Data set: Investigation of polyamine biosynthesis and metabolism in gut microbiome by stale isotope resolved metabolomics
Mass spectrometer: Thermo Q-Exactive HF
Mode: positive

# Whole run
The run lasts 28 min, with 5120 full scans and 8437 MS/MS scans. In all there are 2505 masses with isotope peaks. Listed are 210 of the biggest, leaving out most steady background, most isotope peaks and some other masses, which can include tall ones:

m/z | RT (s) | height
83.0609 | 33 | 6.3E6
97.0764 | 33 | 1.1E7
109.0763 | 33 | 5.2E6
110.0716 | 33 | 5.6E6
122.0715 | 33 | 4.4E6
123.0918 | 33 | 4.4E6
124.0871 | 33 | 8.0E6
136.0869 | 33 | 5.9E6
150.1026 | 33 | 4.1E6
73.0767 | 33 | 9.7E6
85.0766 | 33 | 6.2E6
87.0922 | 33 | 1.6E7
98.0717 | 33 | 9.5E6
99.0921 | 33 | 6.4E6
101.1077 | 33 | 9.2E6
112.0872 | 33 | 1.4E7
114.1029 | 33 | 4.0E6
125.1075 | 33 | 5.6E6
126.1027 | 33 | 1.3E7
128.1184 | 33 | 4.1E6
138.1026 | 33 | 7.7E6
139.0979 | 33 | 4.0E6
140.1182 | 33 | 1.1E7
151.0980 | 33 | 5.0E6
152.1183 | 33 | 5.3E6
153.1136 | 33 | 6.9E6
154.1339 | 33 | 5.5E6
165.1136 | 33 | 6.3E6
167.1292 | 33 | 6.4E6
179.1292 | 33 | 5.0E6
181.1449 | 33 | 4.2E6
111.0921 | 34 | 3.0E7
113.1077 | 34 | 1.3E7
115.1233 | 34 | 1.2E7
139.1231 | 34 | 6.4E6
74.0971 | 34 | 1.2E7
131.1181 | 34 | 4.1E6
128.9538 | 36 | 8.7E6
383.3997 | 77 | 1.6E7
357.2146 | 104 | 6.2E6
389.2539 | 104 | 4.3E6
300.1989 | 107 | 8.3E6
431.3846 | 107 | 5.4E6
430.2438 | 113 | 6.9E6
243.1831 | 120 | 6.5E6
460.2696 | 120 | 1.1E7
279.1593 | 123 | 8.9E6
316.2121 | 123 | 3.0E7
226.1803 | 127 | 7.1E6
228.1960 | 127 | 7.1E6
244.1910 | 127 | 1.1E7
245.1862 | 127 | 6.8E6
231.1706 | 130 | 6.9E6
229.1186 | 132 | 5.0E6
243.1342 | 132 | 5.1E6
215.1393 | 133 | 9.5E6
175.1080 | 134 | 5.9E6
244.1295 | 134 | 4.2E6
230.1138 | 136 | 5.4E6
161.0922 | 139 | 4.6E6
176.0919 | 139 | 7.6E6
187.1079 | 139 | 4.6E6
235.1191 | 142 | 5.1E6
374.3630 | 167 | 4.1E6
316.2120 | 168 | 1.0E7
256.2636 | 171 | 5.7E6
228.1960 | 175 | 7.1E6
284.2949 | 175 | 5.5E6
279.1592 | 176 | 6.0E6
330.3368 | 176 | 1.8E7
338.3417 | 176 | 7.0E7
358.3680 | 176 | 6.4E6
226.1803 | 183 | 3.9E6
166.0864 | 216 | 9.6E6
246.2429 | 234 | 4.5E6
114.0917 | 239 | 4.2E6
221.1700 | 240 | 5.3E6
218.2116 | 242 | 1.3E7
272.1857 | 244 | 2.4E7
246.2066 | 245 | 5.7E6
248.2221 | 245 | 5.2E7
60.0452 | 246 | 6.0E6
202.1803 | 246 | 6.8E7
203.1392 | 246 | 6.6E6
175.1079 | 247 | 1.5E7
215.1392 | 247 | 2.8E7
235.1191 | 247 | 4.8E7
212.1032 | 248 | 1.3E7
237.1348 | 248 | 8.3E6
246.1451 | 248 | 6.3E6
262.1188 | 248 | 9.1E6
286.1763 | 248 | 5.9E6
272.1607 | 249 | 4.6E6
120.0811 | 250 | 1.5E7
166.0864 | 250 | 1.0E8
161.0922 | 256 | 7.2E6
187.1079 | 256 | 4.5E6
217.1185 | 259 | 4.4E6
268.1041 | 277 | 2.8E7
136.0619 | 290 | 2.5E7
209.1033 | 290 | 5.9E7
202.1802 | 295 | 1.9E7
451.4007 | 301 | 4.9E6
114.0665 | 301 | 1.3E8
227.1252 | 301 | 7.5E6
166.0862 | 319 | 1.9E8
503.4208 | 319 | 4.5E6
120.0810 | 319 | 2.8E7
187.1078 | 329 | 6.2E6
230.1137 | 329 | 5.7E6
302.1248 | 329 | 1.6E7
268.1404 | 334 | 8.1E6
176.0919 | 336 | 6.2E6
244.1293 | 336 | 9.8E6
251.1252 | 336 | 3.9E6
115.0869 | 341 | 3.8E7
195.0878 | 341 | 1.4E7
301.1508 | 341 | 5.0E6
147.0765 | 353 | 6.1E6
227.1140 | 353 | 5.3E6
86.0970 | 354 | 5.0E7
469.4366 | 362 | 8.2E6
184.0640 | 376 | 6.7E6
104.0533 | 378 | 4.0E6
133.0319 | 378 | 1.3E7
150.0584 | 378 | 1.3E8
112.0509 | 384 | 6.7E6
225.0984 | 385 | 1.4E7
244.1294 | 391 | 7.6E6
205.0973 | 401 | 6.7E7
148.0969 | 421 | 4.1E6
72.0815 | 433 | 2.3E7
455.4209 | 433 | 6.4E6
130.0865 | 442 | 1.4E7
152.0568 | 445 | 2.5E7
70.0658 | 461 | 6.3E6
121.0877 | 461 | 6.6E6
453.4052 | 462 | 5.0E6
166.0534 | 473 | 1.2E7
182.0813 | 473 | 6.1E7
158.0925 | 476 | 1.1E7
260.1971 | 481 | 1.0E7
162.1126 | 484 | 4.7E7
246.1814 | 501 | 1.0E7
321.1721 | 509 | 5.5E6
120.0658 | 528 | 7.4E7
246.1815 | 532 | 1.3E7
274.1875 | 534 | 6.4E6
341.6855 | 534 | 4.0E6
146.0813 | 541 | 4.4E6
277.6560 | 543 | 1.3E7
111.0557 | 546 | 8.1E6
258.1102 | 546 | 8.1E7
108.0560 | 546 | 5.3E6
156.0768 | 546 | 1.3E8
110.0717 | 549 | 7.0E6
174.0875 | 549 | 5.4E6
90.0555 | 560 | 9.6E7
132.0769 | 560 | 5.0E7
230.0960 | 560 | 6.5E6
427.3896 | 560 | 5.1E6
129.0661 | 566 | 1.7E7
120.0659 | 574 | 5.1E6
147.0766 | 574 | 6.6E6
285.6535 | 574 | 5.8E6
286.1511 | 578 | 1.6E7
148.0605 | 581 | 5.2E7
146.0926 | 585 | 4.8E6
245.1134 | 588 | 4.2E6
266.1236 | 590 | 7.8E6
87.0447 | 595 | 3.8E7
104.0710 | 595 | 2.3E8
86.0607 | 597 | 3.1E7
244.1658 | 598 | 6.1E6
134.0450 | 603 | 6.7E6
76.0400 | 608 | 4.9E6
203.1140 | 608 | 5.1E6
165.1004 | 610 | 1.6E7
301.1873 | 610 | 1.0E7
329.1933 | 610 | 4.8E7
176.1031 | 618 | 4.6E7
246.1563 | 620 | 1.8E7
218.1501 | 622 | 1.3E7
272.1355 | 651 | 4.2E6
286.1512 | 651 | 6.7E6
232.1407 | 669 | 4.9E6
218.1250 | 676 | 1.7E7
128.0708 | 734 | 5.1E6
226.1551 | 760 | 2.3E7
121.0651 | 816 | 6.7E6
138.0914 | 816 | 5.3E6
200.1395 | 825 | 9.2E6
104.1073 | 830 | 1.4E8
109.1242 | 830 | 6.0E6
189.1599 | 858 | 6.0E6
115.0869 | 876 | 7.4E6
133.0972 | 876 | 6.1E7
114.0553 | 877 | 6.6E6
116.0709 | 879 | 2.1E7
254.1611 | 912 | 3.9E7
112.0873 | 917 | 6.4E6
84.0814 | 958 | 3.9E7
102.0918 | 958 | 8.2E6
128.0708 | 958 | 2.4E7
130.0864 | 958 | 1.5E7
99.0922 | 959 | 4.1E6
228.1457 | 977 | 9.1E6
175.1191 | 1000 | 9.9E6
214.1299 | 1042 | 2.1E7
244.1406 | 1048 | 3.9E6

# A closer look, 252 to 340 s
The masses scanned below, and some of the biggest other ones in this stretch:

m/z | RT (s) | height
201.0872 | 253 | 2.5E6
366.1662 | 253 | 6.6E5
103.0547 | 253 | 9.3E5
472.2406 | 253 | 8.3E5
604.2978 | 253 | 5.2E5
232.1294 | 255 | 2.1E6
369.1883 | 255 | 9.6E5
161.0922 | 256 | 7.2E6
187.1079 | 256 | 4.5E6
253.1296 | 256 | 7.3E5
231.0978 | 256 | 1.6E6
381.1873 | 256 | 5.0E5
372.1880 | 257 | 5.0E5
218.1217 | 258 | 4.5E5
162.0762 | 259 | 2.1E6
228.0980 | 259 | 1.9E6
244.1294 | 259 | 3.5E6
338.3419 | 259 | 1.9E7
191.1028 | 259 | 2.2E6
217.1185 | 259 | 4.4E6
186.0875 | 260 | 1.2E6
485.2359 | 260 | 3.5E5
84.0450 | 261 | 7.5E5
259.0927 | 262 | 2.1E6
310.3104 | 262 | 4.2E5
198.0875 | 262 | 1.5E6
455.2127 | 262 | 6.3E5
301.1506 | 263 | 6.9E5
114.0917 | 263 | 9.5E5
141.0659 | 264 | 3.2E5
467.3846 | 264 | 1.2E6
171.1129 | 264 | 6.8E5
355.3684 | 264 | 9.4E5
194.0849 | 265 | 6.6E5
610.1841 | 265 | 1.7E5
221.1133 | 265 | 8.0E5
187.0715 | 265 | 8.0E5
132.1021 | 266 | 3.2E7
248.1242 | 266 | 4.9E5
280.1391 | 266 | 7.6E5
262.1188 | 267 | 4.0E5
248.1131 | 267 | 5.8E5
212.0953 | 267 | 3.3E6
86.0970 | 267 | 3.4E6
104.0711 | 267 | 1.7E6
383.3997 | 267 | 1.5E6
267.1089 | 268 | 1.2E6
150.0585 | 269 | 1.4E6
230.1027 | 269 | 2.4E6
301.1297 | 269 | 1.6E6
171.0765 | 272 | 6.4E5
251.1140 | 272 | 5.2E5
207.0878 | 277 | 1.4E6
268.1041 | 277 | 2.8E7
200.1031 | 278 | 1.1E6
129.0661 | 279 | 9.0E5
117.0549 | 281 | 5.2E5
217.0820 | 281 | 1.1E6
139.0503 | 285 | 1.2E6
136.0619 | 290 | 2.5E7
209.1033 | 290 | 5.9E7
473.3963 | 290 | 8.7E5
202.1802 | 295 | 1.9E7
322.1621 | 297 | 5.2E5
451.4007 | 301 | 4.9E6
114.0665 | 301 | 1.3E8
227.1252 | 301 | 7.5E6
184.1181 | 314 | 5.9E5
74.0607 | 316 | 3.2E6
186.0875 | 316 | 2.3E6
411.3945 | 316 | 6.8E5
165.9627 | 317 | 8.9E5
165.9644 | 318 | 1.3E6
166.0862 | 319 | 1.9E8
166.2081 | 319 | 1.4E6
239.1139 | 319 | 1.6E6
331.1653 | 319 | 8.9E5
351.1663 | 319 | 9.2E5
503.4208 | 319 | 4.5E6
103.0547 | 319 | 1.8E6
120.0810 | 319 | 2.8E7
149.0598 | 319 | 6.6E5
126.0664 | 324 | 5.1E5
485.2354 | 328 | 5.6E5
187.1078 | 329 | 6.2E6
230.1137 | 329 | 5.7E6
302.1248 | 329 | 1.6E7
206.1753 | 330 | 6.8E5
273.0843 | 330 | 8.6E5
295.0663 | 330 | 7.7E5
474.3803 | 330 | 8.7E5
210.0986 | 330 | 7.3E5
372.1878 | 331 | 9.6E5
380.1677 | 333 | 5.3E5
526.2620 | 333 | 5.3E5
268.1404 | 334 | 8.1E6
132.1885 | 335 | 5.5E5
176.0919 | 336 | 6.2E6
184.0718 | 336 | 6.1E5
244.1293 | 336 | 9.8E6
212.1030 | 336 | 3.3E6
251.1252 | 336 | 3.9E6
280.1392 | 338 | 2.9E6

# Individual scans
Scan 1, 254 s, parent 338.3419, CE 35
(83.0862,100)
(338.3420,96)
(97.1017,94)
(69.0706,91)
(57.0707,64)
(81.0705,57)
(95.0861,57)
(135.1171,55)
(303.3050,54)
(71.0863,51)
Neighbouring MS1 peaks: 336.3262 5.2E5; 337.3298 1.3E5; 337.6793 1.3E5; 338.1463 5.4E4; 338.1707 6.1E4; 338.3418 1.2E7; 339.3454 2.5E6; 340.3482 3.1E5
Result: Ion formula C22H44NO+; adduct and structure open. Estimated probability 1.00.
Peak formulas, by exact mass: m/z 57.0707 C4H9+; m/z 69.0706 C5H9+; m/z 71.0863 C5H11+; m/z 81.0705 C6H9+; m/z 83.0862 C6H11+; m/z 95.0861 C7H11+; m/z 97.1017 C7H13+; m/z 135.1171 C10H15+; m/z 303.3050 C22H39+; m/z 338.3420 C22H44NO+ (precursor)

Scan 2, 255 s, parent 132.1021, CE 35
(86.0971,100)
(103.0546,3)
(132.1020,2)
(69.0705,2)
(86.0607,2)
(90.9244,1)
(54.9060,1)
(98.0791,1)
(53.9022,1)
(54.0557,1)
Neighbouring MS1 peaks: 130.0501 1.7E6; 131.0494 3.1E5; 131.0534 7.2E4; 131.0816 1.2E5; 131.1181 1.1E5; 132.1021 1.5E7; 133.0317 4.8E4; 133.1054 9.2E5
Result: Ion formula C6H14NO2+; adduct and structure open. Estimated probability 1.00. Class: Carboxylic acids and derivatives.
Peak formulas, by exact mass: m/z 86.0971 C5H12N+; m/z 132.1020 C6H14NO2+ (precursor)

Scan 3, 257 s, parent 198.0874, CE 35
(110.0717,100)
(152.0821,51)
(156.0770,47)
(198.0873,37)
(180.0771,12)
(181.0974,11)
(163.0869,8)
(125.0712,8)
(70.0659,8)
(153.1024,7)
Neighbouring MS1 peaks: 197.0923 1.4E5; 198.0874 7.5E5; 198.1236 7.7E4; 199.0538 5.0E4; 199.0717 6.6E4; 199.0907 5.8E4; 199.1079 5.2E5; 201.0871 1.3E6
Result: Tentative: N-Acetylhistidine (C8H11N3O3, [M+H]+), OC(=O)C(Cc1cnc[nH]1)NC(C)=O, or a close isomer.
Peak formulas, by exact mass: m/z 110.0717 C5H8N3+; m/z 152.0821 C7H10N3O+; m/z 156.0770 C6H10N3O2+; m/z 180.0771 C8H10N3O2+; m/z 198.0873 C8H12N3O3+ (precursor)

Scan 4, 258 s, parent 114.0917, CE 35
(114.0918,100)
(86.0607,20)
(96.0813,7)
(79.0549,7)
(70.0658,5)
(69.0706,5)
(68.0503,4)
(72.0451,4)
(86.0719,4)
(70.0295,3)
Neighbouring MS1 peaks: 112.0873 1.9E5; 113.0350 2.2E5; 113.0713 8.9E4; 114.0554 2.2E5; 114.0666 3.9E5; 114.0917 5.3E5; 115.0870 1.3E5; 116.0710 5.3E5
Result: Likely formula C6H11NO ([M+H]+, ion C6H12NO+). Estimated probability 0.92.
Peak formulas, by exact mass: m/z 68.0503 C4H6N+; m/z 69.0706 C5H9+; m/z 70.0295 C3H4NO+; m/z 70.0658 C4H8N+; m/z 72.0451 C3H6NO+; m/z 79.0549 C6H7+; m/z 86.0607 C4H8NO+; m/z 96.0813 C6H10N+; m/z 114.0918 C6H12NO+ (precursor)
Candidates for C6H11NO [M+H]+, with the chance of each: Caprolactam, OC1=NCCCCC1 (0.40); other (0.60)

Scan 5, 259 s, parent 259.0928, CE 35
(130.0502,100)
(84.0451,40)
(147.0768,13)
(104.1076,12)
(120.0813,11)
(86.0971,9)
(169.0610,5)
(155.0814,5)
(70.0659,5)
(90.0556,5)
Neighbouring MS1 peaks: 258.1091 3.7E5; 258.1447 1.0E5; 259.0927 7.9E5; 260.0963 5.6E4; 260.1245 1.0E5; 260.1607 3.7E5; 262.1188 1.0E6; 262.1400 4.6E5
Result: Ion formula C10H15N2O6+; adduct and structure open. Estimated probability 1.00.
Peak formulas, by exact mass: m/z 70.0659 C4H8N+; m/z 84.0451 C4H6NO+; m/z 86.0971 C5H12N+; m/z 90.0556 C3H8NO2+; m/z 120.0813 C8H10N+; m/z 130.0502 C5H8NO3+; m/z 147.0768 C5H11N2O3+; m/z 155.0814 C7H11N2O2+; m/z 169.0610 C7H9N2O3+

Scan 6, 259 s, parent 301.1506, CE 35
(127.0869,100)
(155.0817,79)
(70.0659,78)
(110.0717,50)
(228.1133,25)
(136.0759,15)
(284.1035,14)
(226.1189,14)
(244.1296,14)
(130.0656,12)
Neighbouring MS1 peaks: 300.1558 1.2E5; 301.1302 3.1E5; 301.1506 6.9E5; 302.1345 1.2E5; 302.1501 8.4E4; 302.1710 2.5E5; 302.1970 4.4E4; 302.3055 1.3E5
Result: Likely formula C12H20N4O5 ([M+H]+, ion C12H21N4O5+). Estimated probability 0.98. Class: Polypeptides.
Peak formulas, by exact mass: m/z 70.0659 C4H8N+; m/z 110.0717 C5H8N3+; m/z 127.0869 C6H11N2O+; m/z 130.0656 C9H8N+; m/z 136.0759 C8H10NO+; m/z 155.0817 C7H11N2O2+; m/z 226.1189 C10H16N3O3+; m/z 244.1296 C10H18N3O4+
Candidates for C12H20N4O5 [M+H]+, with the chance of each: CC(NC(=O)C1CCCN1C(=O)CN)C(=O)NCC(=O)O (in silico) (0.11); other (0.89)

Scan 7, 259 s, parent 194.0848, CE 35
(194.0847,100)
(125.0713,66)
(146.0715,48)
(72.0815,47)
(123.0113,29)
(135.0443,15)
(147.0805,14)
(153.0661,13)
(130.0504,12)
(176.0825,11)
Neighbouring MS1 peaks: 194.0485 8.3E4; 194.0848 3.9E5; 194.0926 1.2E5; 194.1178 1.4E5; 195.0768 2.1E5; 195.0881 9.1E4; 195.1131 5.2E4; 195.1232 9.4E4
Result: Small ions: 72.0815 C4H10N+. No formula scored well. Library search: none.

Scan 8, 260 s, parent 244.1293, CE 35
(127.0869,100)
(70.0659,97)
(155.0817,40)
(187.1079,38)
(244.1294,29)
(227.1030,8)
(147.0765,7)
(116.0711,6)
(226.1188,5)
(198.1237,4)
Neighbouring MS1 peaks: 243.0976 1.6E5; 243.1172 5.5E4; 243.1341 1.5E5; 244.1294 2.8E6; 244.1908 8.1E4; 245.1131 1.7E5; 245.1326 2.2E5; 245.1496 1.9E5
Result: Ion formula C10H18N3O4+; adduct and structure open. Estimated probability 1.00. Class: Polypeptides.
Peak formulas, by exact mass: m/z 70.0659 C4H8N+; m/z 116.0711 C5H10NO2+; m/z 127.0869 C6H11N2O+; m/z 147.0765 C5H11N2O3+; m/z 155.0817 C7H11N2O2+; m/z 187.1079 C8H15N2O3+; m/z 198.1237 C9H16N3O2+; m/z 226.1188 C10H16N3O3+; m/z 227.1030 C10H15N2O4+; m/z 244.1294 C10H18N3O4+ (precursor)

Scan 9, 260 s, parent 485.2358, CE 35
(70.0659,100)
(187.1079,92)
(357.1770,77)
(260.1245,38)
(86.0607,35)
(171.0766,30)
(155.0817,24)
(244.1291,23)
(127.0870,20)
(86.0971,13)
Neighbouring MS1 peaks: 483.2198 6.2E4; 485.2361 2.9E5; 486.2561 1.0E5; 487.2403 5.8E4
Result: Likely formula C20H32N6O8 ([M+H]+, ion C20H33N6O8+). Estimated probability 0.93. Class: Polypeptides.
Peak formulas, by exact mass: m/z 70.0659 C4H8N+; m/z 86.0607 C4H8NO+; m/z 86.0971 C5H12N+; m/z 127.0870 C6H11N2O+; m/z 155.0817 C7H11N2O2+; m/z 171.0766 C7H11N2O3+; m/z 187.1079 C8H15N2O3+; m/z 244.1291 C8H16N6O3+•; m/z 260.1245 C10H18N3O5+

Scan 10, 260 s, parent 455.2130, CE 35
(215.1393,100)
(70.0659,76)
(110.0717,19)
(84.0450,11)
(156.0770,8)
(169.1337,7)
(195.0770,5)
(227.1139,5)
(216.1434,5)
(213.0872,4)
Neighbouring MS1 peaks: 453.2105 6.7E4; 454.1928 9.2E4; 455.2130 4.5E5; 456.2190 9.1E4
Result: Likely formula C20H30N4O8 ([M+H]+, ion C20H31N4O8+). Estimated probability 0.93.
Peak formulas, by exact mass: m/z 70.0659 C4H8N+; m/z 84.0450 C4H6NO+; m/z 110.0717 C5H8N3+; m/z 156.0770 C6H10N3O2+; m/z 169.1337 C9H17N2O+; m/z 195.0770 C9H11N2O3+; m/z 215.1393 C10H19N2O3+
Candidates for C20H30N4O8 [M+H]+, with the chance of each: CC(C)C(NC(=O)C1CCCN1C(=O)C(CCC(=O)O)NC(=O)C1CCC(=O)N1)C(=O)O (in silico) (0.20); other (0.80)

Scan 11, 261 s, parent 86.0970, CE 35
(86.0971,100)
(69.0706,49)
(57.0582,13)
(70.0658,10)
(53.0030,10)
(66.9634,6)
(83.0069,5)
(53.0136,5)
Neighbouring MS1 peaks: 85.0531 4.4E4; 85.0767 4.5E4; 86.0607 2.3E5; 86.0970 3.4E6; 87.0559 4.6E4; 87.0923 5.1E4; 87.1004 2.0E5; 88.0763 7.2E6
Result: Losses from the precursor: NH3 to 69.0706. Small ions: 70.0658 C4H8N+, 69.0706 C5H9+. Often a marker: 70.0658 (proline immonium); isomers are possible. No formula scored well. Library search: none.

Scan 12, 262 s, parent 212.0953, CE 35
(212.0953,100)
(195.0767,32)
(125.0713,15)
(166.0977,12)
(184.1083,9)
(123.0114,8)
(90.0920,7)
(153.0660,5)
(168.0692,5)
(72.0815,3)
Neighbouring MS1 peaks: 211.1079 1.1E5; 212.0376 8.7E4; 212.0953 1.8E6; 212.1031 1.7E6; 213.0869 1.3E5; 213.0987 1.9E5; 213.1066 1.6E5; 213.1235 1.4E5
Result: Best ion formula, uncertain: C7H18NO4S+. The spectrum may be mixed.

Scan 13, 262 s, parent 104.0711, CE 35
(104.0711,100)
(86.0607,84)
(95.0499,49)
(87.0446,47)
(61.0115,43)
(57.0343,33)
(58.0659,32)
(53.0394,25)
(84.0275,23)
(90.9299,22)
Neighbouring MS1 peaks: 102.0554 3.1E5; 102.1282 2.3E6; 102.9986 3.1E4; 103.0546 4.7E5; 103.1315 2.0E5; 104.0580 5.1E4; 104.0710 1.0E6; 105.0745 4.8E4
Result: Ion formula C4H10NO2+; adduct and structure open. This scan alone may not settle the call.

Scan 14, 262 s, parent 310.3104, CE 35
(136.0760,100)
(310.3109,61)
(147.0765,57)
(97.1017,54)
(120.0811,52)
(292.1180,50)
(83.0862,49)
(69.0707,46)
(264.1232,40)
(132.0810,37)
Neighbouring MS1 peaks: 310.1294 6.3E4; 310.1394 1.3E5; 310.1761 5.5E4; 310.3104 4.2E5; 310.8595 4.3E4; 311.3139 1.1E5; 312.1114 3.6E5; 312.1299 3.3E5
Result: Best ion formula, uncertain: C20H40NO+. Estimated probability 0.86.
Peak formulas, by exact mass: m/z 69.0707 C5H9+; m/z 83.0862 C6H11+; m/z 97.1017 C7H13+; m/z 310.3109 C20H40NO+ (precursor)

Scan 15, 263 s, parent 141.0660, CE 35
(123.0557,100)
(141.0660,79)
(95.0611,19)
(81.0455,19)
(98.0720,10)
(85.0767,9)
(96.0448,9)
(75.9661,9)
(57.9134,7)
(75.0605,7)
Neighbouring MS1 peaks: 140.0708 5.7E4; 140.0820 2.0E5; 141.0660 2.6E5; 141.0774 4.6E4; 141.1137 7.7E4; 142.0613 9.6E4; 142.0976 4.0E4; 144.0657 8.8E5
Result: [M+H]+ of C6H8N2O2; best candidate, uncertain: imidazole propionate, O=C(O)CCc1c[nH]cn1. Estimated probability 0.51.
Peak formulas, by exact mass: m/z 81.0455 C4H5N2+; m/z 85.0767 C4H9N2+; m/z 95.0611 C5H7N2+; m/z 96.0448 C5H6NO+; m/z 123.0557 C6H7N2O+; m/z 141.0660 C6H9N2O2+ (precursor)
Candidates for C6H8N2O2 [M+H]+, with the chance of each: imidazole propionate, O=C(O)CCc1c[nH]cn1 (0.51); 2-(1,2-dihydropyrazin-2-yl)acetic acid, O=C(O)CC1C=NC=CN1 (0.05); other (0.44)

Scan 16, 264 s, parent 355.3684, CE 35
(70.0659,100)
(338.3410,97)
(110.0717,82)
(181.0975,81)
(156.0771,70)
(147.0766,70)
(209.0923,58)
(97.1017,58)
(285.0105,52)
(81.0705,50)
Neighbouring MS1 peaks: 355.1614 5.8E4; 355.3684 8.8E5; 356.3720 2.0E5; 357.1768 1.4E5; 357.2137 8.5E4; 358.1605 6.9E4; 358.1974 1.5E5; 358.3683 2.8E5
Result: Tentatively the lipid FA 22:1 amide (C22H43NO, [M+NH4]+). Another ion of the same compound would help confirm this. Estimated probability 0.57.
Peak formulas, by exact mass: m/z 70.0659 C4H8N+; m/z 81.0705 C6H9+; m/z 97.1017 C7H13+

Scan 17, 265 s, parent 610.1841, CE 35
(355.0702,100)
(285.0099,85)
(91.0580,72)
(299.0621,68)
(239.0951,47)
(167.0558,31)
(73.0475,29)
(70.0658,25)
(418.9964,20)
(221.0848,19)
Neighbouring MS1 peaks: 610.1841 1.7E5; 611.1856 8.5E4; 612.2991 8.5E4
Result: Likely siloxane background ion. Estimated probability 0.95.

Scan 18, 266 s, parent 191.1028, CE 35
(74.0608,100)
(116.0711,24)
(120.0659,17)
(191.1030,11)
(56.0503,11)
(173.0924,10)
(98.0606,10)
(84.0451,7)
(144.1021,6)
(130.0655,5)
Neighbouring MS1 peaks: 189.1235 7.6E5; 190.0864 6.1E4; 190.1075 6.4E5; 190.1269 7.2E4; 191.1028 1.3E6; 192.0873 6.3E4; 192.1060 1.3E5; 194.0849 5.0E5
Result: [M+H]+ of C7H14N2O4; a weak lead is alanyl-threonine, CC(N)C(=O)NC(C(=O)O)C(C)O or something close to it. Estimated probability 0.53.
Peak formulas, by exact mass: m/z 56.0503 C3H6N+; m/z 74.0608 C3H8NO+; m/z 84.0451 C4H6NO+; m/z 98.0606 C5H8NO+; m/z 116.0711 C5H10NO2+; m/z 120.0659 C4H10NO3+; m/z 173.0924 C7H13N2O3+; m/z 191.1030 C7H15N2O4+ (precursor)

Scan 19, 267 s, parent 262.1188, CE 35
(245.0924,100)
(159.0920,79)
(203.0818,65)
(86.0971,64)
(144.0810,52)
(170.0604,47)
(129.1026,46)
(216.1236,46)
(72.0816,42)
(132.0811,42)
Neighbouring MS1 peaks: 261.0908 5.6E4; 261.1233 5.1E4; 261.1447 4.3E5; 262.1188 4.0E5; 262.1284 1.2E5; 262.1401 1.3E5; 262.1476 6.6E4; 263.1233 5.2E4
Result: Likely Trp-gly, NC(Cc1c[nH]c2ccccc12)C(=O)NCC(=O)O or a close isomer (C13H15N3O3, [M+H]+). Estimated probability 0.87.
Peak formulas, by exact mass: m/z 72.0816 C4H10N+; m/z 86.0971 C5H12N+; m/z 132.0811 C9H10N+; m/z 144.0810 C10H10N+; m/z 159.0920 C10H11N2+; m/z 170.0604 C11H8NO+; m/z 203.0818 C11H11N2O2+; m/z 245.0924 C13H13N2O3+
Candidates for C13H15N3O3 [M+H]+, with the chance of each: Trp-gly, NC(Cc1c[nH]c2ccccc12)C(=O)NCC(=O)O (0.37); other (0.63)

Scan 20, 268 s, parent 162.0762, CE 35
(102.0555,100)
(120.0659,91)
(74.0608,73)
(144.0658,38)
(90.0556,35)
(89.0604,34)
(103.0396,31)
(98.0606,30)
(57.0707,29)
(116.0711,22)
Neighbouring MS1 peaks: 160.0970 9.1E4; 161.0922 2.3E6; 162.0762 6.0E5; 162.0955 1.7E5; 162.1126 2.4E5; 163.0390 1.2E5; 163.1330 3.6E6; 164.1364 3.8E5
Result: Likely formula C6H11NO4 ([M+H]+, ion C6H12NO4+). Estimated probability 0.93. Class: Carboxylic acids and derivatives.
Peak formulas, by exact mass: m/z 57.0707 C4H9+; m/z 74.0608 C3H8NO+; m/z 89.0604 C4H9O2+; m/z 90.0556 C3H8NO2+; m/z 98.0606 C5H8NO+; m/z 102.0555 C4H8NO2+; m/z 103.0396 C4H7O3+; m/z 116.0711 C5H10NO2+; m/z 120.0659 C4H10NO3+; m/z 144.0658 C6H10NO3+
Candidates for C6H11NO4 [M+H]+, with the chance of each: N-acetyl-threonine, CC(=O)NC(C(=O)O)C(C)O (0.21); other (0.79)

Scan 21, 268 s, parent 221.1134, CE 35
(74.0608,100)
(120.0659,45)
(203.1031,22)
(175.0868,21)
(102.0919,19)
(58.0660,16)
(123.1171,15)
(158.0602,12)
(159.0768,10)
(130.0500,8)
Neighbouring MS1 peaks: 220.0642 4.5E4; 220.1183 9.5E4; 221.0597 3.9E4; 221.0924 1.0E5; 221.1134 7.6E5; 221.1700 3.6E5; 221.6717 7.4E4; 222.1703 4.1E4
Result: Likely threonyl-threonine, CC(O)C(N)C(=O)NC(C(=O)O)C(C)O or a close isomer (C8H16N2O5, [M+H]+). Estimated probability 0.70.
Peak formulas, by exact mass: m/z 58.0660 C3H8N+; m/z 74.0608 C3H8NO+; m/z 102.0919 C5H12NO+; m/z 120.0659 C4H10NO3+; m/z 130.0500 C5H8NO3+; m/z 159.0768 C6H11N2O3+; m/z 203.1031 C8H15N2O4+

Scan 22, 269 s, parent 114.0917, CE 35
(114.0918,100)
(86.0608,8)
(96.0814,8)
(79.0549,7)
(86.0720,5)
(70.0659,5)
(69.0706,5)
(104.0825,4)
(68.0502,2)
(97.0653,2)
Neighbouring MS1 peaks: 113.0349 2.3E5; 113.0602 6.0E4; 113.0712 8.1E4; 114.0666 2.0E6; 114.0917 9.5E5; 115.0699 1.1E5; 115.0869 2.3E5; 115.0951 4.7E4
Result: Ion formula C6H12NO+; adduct and structure open. Estimated probability 0.98.
Peak formulas, by exact mass: m/z 68.0502 C4H6N+; m/z 69.0706 C5H9+; m/z 70.0659 C4H8N+; m/z 79.0549 C6H7+; m/z 86.0608 C4H8NO+; m/z 96.0814 C6H10N+; m/z 97.0653 C6H9O+; m/z 114.0918 C6H12NO+ (precursor)
Candidates for C6H11NO [M+H]+, with the chance of each: 2,3,4,5-tetrahydro-1H-azepin-7-ol, OC1=CCCCCN1 (0.05); 2-iminohexanal, CCCCC(=N)C=O (0.05); other (0.90)

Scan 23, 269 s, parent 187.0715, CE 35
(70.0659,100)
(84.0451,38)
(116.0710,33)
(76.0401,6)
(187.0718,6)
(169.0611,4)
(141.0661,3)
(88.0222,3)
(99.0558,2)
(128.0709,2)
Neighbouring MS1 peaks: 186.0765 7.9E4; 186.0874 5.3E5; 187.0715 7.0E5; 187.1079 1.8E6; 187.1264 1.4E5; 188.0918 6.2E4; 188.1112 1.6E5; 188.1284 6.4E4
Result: Ion formula C7H11N2O4+; adduct and structure open. Estimated probability 1.00.
Peak formulas, by exact mass: m/z 70.0659 C4H8N+; m/z 76.0401 C2H6NO2+; m/z 84.0451 C4H6NO+; m/z 116.0710 C5H10NO2+; m/z 187.0718 C7H11N2O4+ (precursor)

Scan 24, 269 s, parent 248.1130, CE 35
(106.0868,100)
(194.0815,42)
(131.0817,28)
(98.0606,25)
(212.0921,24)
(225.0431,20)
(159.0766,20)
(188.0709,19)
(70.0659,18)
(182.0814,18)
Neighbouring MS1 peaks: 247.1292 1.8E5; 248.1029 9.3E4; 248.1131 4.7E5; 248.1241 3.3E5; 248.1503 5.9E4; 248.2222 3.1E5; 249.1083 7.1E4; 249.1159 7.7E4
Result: Best ion formula, uncertain: C10H18NO6+. Estimated probability 0.84. The spectrum may be mixed.
Peak formulas, by exact mass: m/z 70.0659 C4H8N+; m/z 98.0606 C5H8NO+; m/z 106.0868 C4H12NO2+; m/z 182.0814 C9H12NO3+; m/z 194.0815 C10H12NO3+; m/z 212.0921 C10H14NO4+

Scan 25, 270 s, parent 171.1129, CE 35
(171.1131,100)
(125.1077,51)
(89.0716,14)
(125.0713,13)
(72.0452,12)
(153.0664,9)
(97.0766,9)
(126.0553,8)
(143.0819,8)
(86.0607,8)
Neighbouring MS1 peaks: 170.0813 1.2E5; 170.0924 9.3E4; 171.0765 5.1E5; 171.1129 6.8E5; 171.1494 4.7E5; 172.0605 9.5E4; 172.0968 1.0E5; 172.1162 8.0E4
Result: Likely formula C8H14N2O2 ([M+H]+, ion C8H15N2O2+). Estimated probability 0.76. The spectrum may be mixed.
Peak formulas, by exact mass: m/z 72.0452 C3H6NO+; m/z 86.0607 C4H8NO+; m/z 89.0716 C3H9N2O+; m/z 97.0766 C5H9N2+; m/z 125.0713 C6H9N2O+; m/z 125.1077 C7H13N2+; m/z 126.0553 C6H8NO2+; m/z 143.0819 C6H11N2O2+; m/z 171.1131 C8H15N2O2+ (precursor)

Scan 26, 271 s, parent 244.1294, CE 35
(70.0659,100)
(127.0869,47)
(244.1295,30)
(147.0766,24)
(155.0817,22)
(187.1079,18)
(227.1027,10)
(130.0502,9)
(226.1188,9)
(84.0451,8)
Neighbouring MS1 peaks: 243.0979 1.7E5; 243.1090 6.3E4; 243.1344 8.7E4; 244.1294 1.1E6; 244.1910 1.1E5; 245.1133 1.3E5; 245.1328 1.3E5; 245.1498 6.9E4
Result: Likely formula C10H17N3O4 ([M+H]+, ion C10H18N3O4+). Estimated probability 0.95.
Peak formulas, by exact mass: m/z 70.0659 C4H8N+; m/z 84.0451 C4H6NO+; m/z 127.0869 C6H11N2O+; m/z 130.0502 C5H8NO3+; m/z 147.0766 C5H11N2O3+; m/z 155.0817 C7H11N2O2+; m/z 187.1079 C8H15N2O3+; m/z 226.1188 C10H16N3O3+; m/z 227.1027 C10H15N2O4+; m/z 244.1295 C10H18N3O4+ (precursor)
Candidates for C10H17N3O4 [M+H]+, with the chance of each: Pro-Gln, NC(=O)CCC(NC(=O)C1CCCN1)C(=O)O (0.39); other (0.61)

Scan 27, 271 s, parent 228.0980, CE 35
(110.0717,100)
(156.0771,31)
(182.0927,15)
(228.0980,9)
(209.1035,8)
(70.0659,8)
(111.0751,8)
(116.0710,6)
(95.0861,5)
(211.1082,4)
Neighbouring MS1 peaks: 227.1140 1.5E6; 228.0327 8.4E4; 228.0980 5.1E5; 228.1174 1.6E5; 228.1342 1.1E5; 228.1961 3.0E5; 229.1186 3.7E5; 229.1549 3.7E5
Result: Likely formula C9H13N3O4 ([M+H]+, ion C9H14N3O4+). Estimated probability 0.95. Class: Carboxylic acids and derivatives.
Peak formulas, by exact mass: m/z 70.0659 C4H8N+; m/z 95.0861 C7H11+; m/z 110.0717 C5H8N3+; m/z 116.0710 C5H10NO2+; m/z 156.0771 C6H10N3O2+; m/z 182.0927 C8H12N3O2+; m/z 228.0980 C9H14N3O4+ (precursor)

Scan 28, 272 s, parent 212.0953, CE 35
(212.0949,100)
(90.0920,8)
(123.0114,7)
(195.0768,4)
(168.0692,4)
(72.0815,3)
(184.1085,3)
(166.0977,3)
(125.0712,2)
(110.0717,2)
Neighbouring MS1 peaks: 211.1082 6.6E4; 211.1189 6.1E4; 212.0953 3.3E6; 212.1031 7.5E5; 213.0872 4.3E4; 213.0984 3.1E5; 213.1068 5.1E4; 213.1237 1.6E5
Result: Best ion formula, uncertain: C7H18NO4S+. Estimated probability 0.51.
Peak formulas, by exact mass: m/z 72.0815 C4H10N+; m/z 90.0920 C4H12NO+; m/z 123.0114 C3H7O3S+; m/z 168.0692 C5H14NO3S+; m/z 212.0949 C7H18NO4S+ (precursor)

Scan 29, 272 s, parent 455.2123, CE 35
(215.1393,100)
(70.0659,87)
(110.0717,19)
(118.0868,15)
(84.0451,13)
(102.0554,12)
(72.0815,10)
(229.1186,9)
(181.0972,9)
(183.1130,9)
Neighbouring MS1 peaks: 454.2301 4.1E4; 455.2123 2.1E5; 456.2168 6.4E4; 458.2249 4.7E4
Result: Likely formula C20H30N4O8 ([M+H]+, ion C20H31N4O8+). Estimated probability 0.82.
Peak formulas, by exact mass: m/z 70.0659 C4H8N+; m/z 72.0815 C4H10N+; m/z 84.0451 C4H6NO+; m/z 102.0554 C4H8NO2+; m/z 110.0717 C5H8N3+; m/z 118.0868 C5H12NO2+; m/z 181.0972 C9H13N2O2+; m/z 183.1130 C9H15N2O2+; m/z 215.1393 C10H19N2O3+; m/z 229.1186 C10H17N2O4+
Candidates, with the chance of each: CC(C)C(NC(=O)C1CCCN1C(=O)C(CCC(=O)O)NC(=O)C1CCC(=O)N1)C(=O)O as [M+H]+ (in silico) (0.13); CC(C)C(NC(=O)C1CCCN1C(=O)C(CCC(=O)O)NC(=O)C(N)CCC(=O)O)C(=O)O as [M+H-H2O]+ (in silico) (0.03); other (0.84)

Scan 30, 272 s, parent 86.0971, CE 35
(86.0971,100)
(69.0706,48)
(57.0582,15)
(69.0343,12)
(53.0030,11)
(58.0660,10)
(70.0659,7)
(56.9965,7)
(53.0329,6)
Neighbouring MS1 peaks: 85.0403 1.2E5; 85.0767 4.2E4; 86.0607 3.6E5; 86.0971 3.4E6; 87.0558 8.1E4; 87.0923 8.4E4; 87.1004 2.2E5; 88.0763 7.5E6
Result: Losses from the precursor: NH3 to 69.0706, C2H4 to 58.0660. Small ions: 70.0659 C4H8N+, 69.0706 C5H9+. Often a marker: 70.0659 (proline immonium); isomers are possible. No formula scored well. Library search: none.

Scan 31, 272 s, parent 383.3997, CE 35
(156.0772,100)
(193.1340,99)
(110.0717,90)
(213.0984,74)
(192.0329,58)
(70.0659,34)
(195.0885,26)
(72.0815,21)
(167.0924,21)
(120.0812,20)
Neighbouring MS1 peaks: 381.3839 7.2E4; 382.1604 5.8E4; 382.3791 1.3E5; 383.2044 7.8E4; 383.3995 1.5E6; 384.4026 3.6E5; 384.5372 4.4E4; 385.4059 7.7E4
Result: Ion formula C24H51N2O+; adduct and structure open. Another ion of the same compound would help confirm this.

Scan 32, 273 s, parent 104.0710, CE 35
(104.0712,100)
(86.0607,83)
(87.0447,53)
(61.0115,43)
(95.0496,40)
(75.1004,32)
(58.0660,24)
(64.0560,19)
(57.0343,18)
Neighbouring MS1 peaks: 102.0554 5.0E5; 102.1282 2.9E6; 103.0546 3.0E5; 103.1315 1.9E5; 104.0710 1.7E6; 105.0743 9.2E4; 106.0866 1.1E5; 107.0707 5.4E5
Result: [M+H]+ of C4H9NO2; best candidate, uncertain: 3-aminoisobutanoic acid, CC(CN)C(=O)O. Estimated probability 0.65. Class: Carboxylic acids and derivatives.
Peak formulas, by exact mass: m/z 57.0343 C3H5O+; m/z 58.0660 C3H8N+; m/z 86.0607 C4H8NO+; m/z 87.0447 C4H7O2+; m/z 104.0712 C4H10NO2+ (precursor)
Candidates for C4H9NO2 [M+H]+, with the chance of each: 3-aminoisobutanoic acid, CC(CN)C(=O)O (0.65); other (0.35)

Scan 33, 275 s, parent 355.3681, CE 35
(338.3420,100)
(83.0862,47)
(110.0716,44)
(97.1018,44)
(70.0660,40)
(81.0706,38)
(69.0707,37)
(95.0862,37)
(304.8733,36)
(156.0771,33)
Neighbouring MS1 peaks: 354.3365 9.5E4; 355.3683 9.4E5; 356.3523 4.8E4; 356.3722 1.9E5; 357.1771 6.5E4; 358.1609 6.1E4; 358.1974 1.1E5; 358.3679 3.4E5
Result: Tentatively the lipid FA 22:1 amide (C22H43NO, [M+NH4]+). Another ion of the same compound would help confirm this. Estimated probability 0.57.
Peak formulas, by exact mass: m/z 69.0707 C5H9+; m/z 70.0660 C4H8N+; m/z 81.0706 C6H9+; m/z 83.0862 C6H11+; m/z 95.0862 C7H11+; m/z 97.1018 C7H13+; m/z 338.3420 C22H44NO+

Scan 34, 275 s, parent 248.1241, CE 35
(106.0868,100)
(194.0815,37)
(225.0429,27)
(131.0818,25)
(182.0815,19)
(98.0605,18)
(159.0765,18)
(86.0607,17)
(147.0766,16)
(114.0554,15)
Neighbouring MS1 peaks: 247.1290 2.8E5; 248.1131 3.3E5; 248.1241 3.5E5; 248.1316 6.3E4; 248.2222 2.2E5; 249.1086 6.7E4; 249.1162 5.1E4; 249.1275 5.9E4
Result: Likely formula C9H17N3O5 ([M+H]+, ion C9H18N3O5+). Estimated probability 0.99.
Peak formulas, by exact mass: m/z 86.0607 C4H8NO+; m/z 98.0605 C5H8NO+; m/z 106.0868 C4H12NO2+; m/z 114.0554 C5H8NO2+; m/z 131.0818 C5H11N2O2+; m/z 147.0766 C5H11N2O3+; m/z 159.0765 C6H11N2O3+

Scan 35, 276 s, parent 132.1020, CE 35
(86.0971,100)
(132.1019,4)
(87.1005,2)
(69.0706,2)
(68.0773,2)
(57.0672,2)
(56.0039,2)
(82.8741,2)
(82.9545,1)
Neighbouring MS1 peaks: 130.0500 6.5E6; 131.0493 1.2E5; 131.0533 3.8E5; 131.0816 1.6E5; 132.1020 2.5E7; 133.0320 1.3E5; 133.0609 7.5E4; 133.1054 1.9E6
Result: Likely formula C6H13NO2 ([M+H]+, ion C6H14NO2+). Estimated probability 0.99.
Peak formulas, by exact mass: m/z 86.0971 C5H12N+; m/z 132.1019 C6H14NO2+ (precursor)
Candidates for C6H13NO2 [M+H]+, with the chance of each: Leucine, CC(C)CC(N)C(=O)O (0.25); Isoleucine, CCC(C)C(N)C(=O)O (0.06); other (0.69)

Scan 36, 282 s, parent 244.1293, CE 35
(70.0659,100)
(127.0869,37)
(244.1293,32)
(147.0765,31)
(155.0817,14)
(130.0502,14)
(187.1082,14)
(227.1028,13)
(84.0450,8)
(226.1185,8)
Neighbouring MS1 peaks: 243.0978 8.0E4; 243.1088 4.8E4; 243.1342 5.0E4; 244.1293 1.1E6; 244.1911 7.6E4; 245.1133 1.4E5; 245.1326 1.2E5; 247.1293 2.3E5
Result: Likely formula C10H17N3O4 ([M+H]+, ion C10H18N3O4+). Estimated probability 0.96.
Peak formulas, by exact mass: m/z 70.0659 C4H8N+; m/z 84.0450 C4H6NO+; m/z 127.0869 C6H11N2O+; m/z 130.0502 C5H8NO3+; m/z 147.0765 C5H11N2O3+; m/z 155.0817 C7H11N2O2+; m/z 187.1082 C8H15N2O3+; m/z 226.1185 C10H16N3O3+; m/z 227.1028 C10H15N2O4+; m/z 244.1293 C10H18N3O4+ (precursor)
Candidates for C10H17N3O4 [M+H]+, with the chance of each: Pro-Gln, NC(=O)CCC(NC(=O)C1CCCN1)C(=O)O (0.39); other (0.61)

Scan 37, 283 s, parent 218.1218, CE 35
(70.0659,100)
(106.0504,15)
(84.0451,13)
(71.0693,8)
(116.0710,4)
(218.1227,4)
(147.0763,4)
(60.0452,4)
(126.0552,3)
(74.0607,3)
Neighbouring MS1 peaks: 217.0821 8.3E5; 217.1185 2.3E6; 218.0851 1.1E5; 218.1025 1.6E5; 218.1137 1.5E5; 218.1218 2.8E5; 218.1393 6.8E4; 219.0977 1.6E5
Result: [M+H]+ of C9H16N2O4; a weak lead is prolylthreonine, CC(O)C(NC(=O)C1CCCN1)C(=O)O or something close to it. What was isolated is the M+1 isotope of that ion. Estimated probability 0.62. The spectrum may be mixed.

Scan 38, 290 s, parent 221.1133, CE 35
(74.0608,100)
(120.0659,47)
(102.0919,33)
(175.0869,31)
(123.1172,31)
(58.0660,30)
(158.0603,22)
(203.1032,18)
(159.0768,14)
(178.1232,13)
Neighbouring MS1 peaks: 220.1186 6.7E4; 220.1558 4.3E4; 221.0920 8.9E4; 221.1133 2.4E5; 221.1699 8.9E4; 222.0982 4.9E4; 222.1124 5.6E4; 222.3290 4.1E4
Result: Likely threonyl-threonine, CC(O)C(N)C(=O)NC(C(=O)O)C(C)O or a close isomer (C8H16N2O5, [M+H]+). Estimated probability 0.70.
Peak formulas, by exact mass: m/z 58.0660 C3H8N+; m/z 74.0608 C3H8NO+; m/z 102.0919 C5H12NO+; m/z 120.0659 C4H10NO3+; m/z 159.0768 C6H11N2O3+; m/z 203.1032 C8H15N2O4+

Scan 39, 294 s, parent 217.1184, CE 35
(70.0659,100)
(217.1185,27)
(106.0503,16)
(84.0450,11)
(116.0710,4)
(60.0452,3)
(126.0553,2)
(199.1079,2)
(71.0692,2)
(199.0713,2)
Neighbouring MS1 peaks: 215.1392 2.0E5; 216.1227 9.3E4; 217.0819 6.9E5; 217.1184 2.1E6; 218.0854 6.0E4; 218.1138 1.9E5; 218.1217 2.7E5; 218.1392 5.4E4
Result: [M+H]+ of C9H16N2O4; a weak lead is prolylthreonine, CC(O)C(NC(=O)C1CCCN1)C(=O)O or something close to it. Estimated probability 0.68. Class: Carboxylic acids and derivatives.
Peak formulas, by exact mass: m/z 70.0659 C4H8N+; m/z 84.0450 C4H6NO+; m/z 106.0503 C3H8NO3+; m/z 217.1185 C9H17N2O4+ (precursor)

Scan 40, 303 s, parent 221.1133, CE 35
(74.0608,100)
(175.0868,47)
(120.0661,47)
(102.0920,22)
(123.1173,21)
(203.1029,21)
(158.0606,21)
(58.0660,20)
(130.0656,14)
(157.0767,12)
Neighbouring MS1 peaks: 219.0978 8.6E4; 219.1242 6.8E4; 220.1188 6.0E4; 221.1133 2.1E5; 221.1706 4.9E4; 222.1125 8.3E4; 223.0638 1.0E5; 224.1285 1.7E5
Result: [M+H]+ of C8H16N2O5; a weak lead is threonyl-threonine, CC(O)C(N)C(=O)NC(C(=O)O)C(C)O or something close to it. Estimated probability 0.70.
Peak formulas, by exact mass: m/z 58.0660 C3H8N+; m/z 74.0608 C3H8NO+; m/z 102.0920 C5H12NO+; m/z 120.0661 C4H10NO3+; m/z 203.1029 C8H15N2O4+

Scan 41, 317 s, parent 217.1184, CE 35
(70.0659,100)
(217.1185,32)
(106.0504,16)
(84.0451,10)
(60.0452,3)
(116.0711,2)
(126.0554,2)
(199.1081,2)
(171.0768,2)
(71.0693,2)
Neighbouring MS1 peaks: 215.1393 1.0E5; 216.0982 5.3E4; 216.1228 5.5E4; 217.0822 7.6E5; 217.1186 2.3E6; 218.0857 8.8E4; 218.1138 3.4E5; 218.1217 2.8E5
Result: [M+H]+ of C9H16N2O4; a weak lead is prolylthreonine, CC(O)C(NC(=O)C1CCCN1)C(=O)O or something close to it. Estimated probability 0.68.
Peak formulas, by exact mass: m/z 70.0659 C4H8N+; m/z 84.0451 C4H6NO+; m/z 106.0504 C3H8NO3+; m/z 217.1185 C9H17N2O4+ (precursor)

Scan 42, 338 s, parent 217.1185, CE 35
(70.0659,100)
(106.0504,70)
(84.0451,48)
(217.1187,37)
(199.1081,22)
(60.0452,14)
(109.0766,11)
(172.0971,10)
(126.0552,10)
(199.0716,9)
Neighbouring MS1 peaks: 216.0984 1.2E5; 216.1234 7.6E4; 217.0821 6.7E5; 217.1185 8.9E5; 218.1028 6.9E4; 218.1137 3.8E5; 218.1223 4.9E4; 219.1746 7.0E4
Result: Ion formula C9H17N2O4+; adduct and structure open. Estimated probability 1.00.
Peak formulas, by exact mass: m/z 60.0452 C2H6NO+; m/z 70.0659 C4H8N+; m/z 84.0451 C4H6NO+; m/z 106.0504 C3H8NO3+; m/z 109.0766 C6H9N2+; m/z 126.0552 C6H8NO2+; m/z 172.0971 C8H14NO3+; m/z 199.1081 C9H15N2O3+; m/z 217.1187 C9H17N2O4+ (precursor)

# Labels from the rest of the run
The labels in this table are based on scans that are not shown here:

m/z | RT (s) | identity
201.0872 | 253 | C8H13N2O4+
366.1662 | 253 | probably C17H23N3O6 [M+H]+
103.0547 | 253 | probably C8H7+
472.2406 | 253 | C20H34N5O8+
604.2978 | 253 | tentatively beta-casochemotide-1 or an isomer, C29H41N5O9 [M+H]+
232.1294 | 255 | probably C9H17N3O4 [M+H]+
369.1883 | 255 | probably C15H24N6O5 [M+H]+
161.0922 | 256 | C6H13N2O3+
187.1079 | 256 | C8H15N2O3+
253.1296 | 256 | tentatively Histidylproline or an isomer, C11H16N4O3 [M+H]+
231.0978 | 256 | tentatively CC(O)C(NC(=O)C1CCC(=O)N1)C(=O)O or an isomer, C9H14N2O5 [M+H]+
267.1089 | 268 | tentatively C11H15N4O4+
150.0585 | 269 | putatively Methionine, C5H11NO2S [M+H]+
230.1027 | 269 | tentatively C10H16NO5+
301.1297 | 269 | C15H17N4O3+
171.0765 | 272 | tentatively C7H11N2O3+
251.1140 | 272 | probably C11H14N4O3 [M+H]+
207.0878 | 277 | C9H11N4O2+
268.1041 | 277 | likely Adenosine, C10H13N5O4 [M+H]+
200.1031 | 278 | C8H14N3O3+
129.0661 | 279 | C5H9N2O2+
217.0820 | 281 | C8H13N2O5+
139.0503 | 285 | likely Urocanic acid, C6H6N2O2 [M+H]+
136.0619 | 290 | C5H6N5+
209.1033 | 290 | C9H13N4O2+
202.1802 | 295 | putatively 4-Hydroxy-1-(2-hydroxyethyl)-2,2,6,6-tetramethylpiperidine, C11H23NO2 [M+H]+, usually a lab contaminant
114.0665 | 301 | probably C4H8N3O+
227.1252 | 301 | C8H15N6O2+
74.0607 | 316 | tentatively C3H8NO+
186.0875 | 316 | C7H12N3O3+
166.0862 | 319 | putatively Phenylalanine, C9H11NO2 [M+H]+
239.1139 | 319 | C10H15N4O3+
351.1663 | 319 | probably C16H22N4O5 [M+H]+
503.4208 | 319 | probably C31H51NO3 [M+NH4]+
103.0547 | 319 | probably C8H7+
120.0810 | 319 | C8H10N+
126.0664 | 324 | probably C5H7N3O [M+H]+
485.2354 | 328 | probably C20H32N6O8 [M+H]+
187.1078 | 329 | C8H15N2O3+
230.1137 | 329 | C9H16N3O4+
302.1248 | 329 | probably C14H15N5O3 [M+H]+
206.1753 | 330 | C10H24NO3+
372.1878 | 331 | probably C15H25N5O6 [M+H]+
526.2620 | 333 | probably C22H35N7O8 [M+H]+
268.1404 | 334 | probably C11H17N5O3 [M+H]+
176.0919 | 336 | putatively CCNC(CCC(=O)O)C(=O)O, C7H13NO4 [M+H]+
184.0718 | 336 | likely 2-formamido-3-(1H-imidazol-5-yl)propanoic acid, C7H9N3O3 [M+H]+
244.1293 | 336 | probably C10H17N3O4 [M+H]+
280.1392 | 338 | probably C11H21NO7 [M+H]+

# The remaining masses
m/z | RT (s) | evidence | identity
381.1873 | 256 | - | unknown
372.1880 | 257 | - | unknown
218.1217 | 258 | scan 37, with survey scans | probably an isotope peak of 217.1185
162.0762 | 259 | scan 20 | probably C6H11NO4 [M+H]+
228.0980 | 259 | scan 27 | probably C9H13N3O4 [M+H]+
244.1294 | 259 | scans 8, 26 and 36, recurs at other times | probably C10H17N3O4 [M+H]+ (perhaps background, or a peak's tail)
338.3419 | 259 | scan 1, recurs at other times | C22H44NO+ (perhaps background, or a peak's tail)
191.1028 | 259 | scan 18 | tentatively alanyl-threonine or an isomer, C7H14N2O4 [M+H]+
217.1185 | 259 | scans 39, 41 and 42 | tentatively prolylthreonine or an isomer, C9H16N2O4 [M+H]+
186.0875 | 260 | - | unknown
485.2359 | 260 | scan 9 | probably C20H32N6O8 [M+H]+
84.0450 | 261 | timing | probably an in-source fragment of the molecule that gives 217.1185 (tentatively prolylthreonine or an isomer)
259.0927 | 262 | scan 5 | C10H15N2O6+
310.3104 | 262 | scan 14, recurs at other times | tentatively C20H40NO+ (perhaps background, or a peak's tail)
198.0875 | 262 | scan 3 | tentatively N-Acetylhistidine or an isomer, C8H11N3O3 [M+H]+
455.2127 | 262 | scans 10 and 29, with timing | probably C20H30N4O8 [M+H]+, though it may just be [2M+Na]+ of the molecule that gives 217.1185 (tentatively prolylthreonine or an isomer)
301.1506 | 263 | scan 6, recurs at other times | probably C12H20N4O5 [M+H]+ (perhaps background, or a peak's tail)
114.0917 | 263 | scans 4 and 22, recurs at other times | probably C6H11NO [M+H]+ (perhaps background, or a peak's tail)
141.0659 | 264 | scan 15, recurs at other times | tentatively imidazole propionate, C6H8N2O2 [M+H]+ (perhaps background, or a peak's tail)
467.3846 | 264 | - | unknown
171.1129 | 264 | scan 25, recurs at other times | probably C8H14N2O2 [M+H]+ (the spectrum may be mixed) (perhaps background, or a peak's tail)
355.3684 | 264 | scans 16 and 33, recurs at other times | tentatively FA 22:1 amide, C22H43NO [M+NH4]+, usually a lab contaminant (perhaps background, or a peak's tail)
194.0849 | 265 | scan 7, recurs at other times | unknown (perhaps background, or a peak's tail)
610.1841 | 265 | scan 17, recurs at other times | probably a siloxane background ion (perhaps background, or a peak's tail)
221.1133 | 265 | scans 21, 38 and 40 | likely threonyl-threonine or an isomer, C8H16N2O5 [M+H]+
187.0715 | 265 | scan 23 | C7H11N2O4+
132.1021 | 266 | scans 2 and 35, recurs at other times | probably C6H13NO2 [M+H]+ (perhaps background, or a peak's tail)
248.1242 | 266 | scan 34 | probably C9H17N3O5 [M+H]+
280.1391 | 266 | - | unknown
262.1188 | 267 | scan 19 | likely Trp-gly or an isomer, C13H15N3O3 [M+H]+
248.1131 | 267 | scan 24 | tentatively C10H18NO6+ (the spectrum may be mixed)
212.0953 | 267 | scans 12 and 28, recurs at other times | tentatively C7H18NO4S+ (the spectrum may be mixed) (perhaps background, or a peak's tail)
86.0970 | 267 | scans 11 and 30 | unknown
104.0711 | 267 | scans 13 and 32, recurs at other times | tentatively 3-aminoisobutanoic acid, C4H9NO2 [M+H]+ (perhaps background, or a peak's tail)
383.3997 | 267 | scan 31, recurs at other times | probably C24H51N2O+ (perhaps background, or a peak's tail)
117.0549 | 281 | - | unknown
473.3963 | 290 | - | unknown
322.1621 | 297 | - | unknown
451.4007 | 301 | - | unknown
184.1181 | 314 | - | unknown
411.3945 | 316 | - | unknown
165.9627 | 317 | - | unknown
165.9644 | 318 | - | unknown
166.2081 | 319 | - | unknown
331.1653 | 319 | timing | probably [2M+H]+ of the molecule that gives 166.0862 (putatively Phenylalanine)
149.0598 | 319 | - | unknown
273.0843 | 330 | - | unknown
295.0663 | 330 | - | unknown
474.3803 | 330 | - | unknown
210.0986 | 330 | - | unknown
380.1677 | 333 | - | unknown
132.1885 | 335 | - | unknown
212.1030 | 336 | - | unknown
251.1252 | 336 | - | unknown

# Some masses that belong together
- At 259 s, 2 masses probably come from one molecule, tentatively prolylthreonine or an isomer (C9H16N2O4): 217.1185 [M+H]+ and 84.0450 fragment.
- At 319 s, 2 masses probably come from one molecule, putatively Phenylalanine (C9H11NO2): 166.0862 [M+H]+ and 331.1653 [2M+H]+.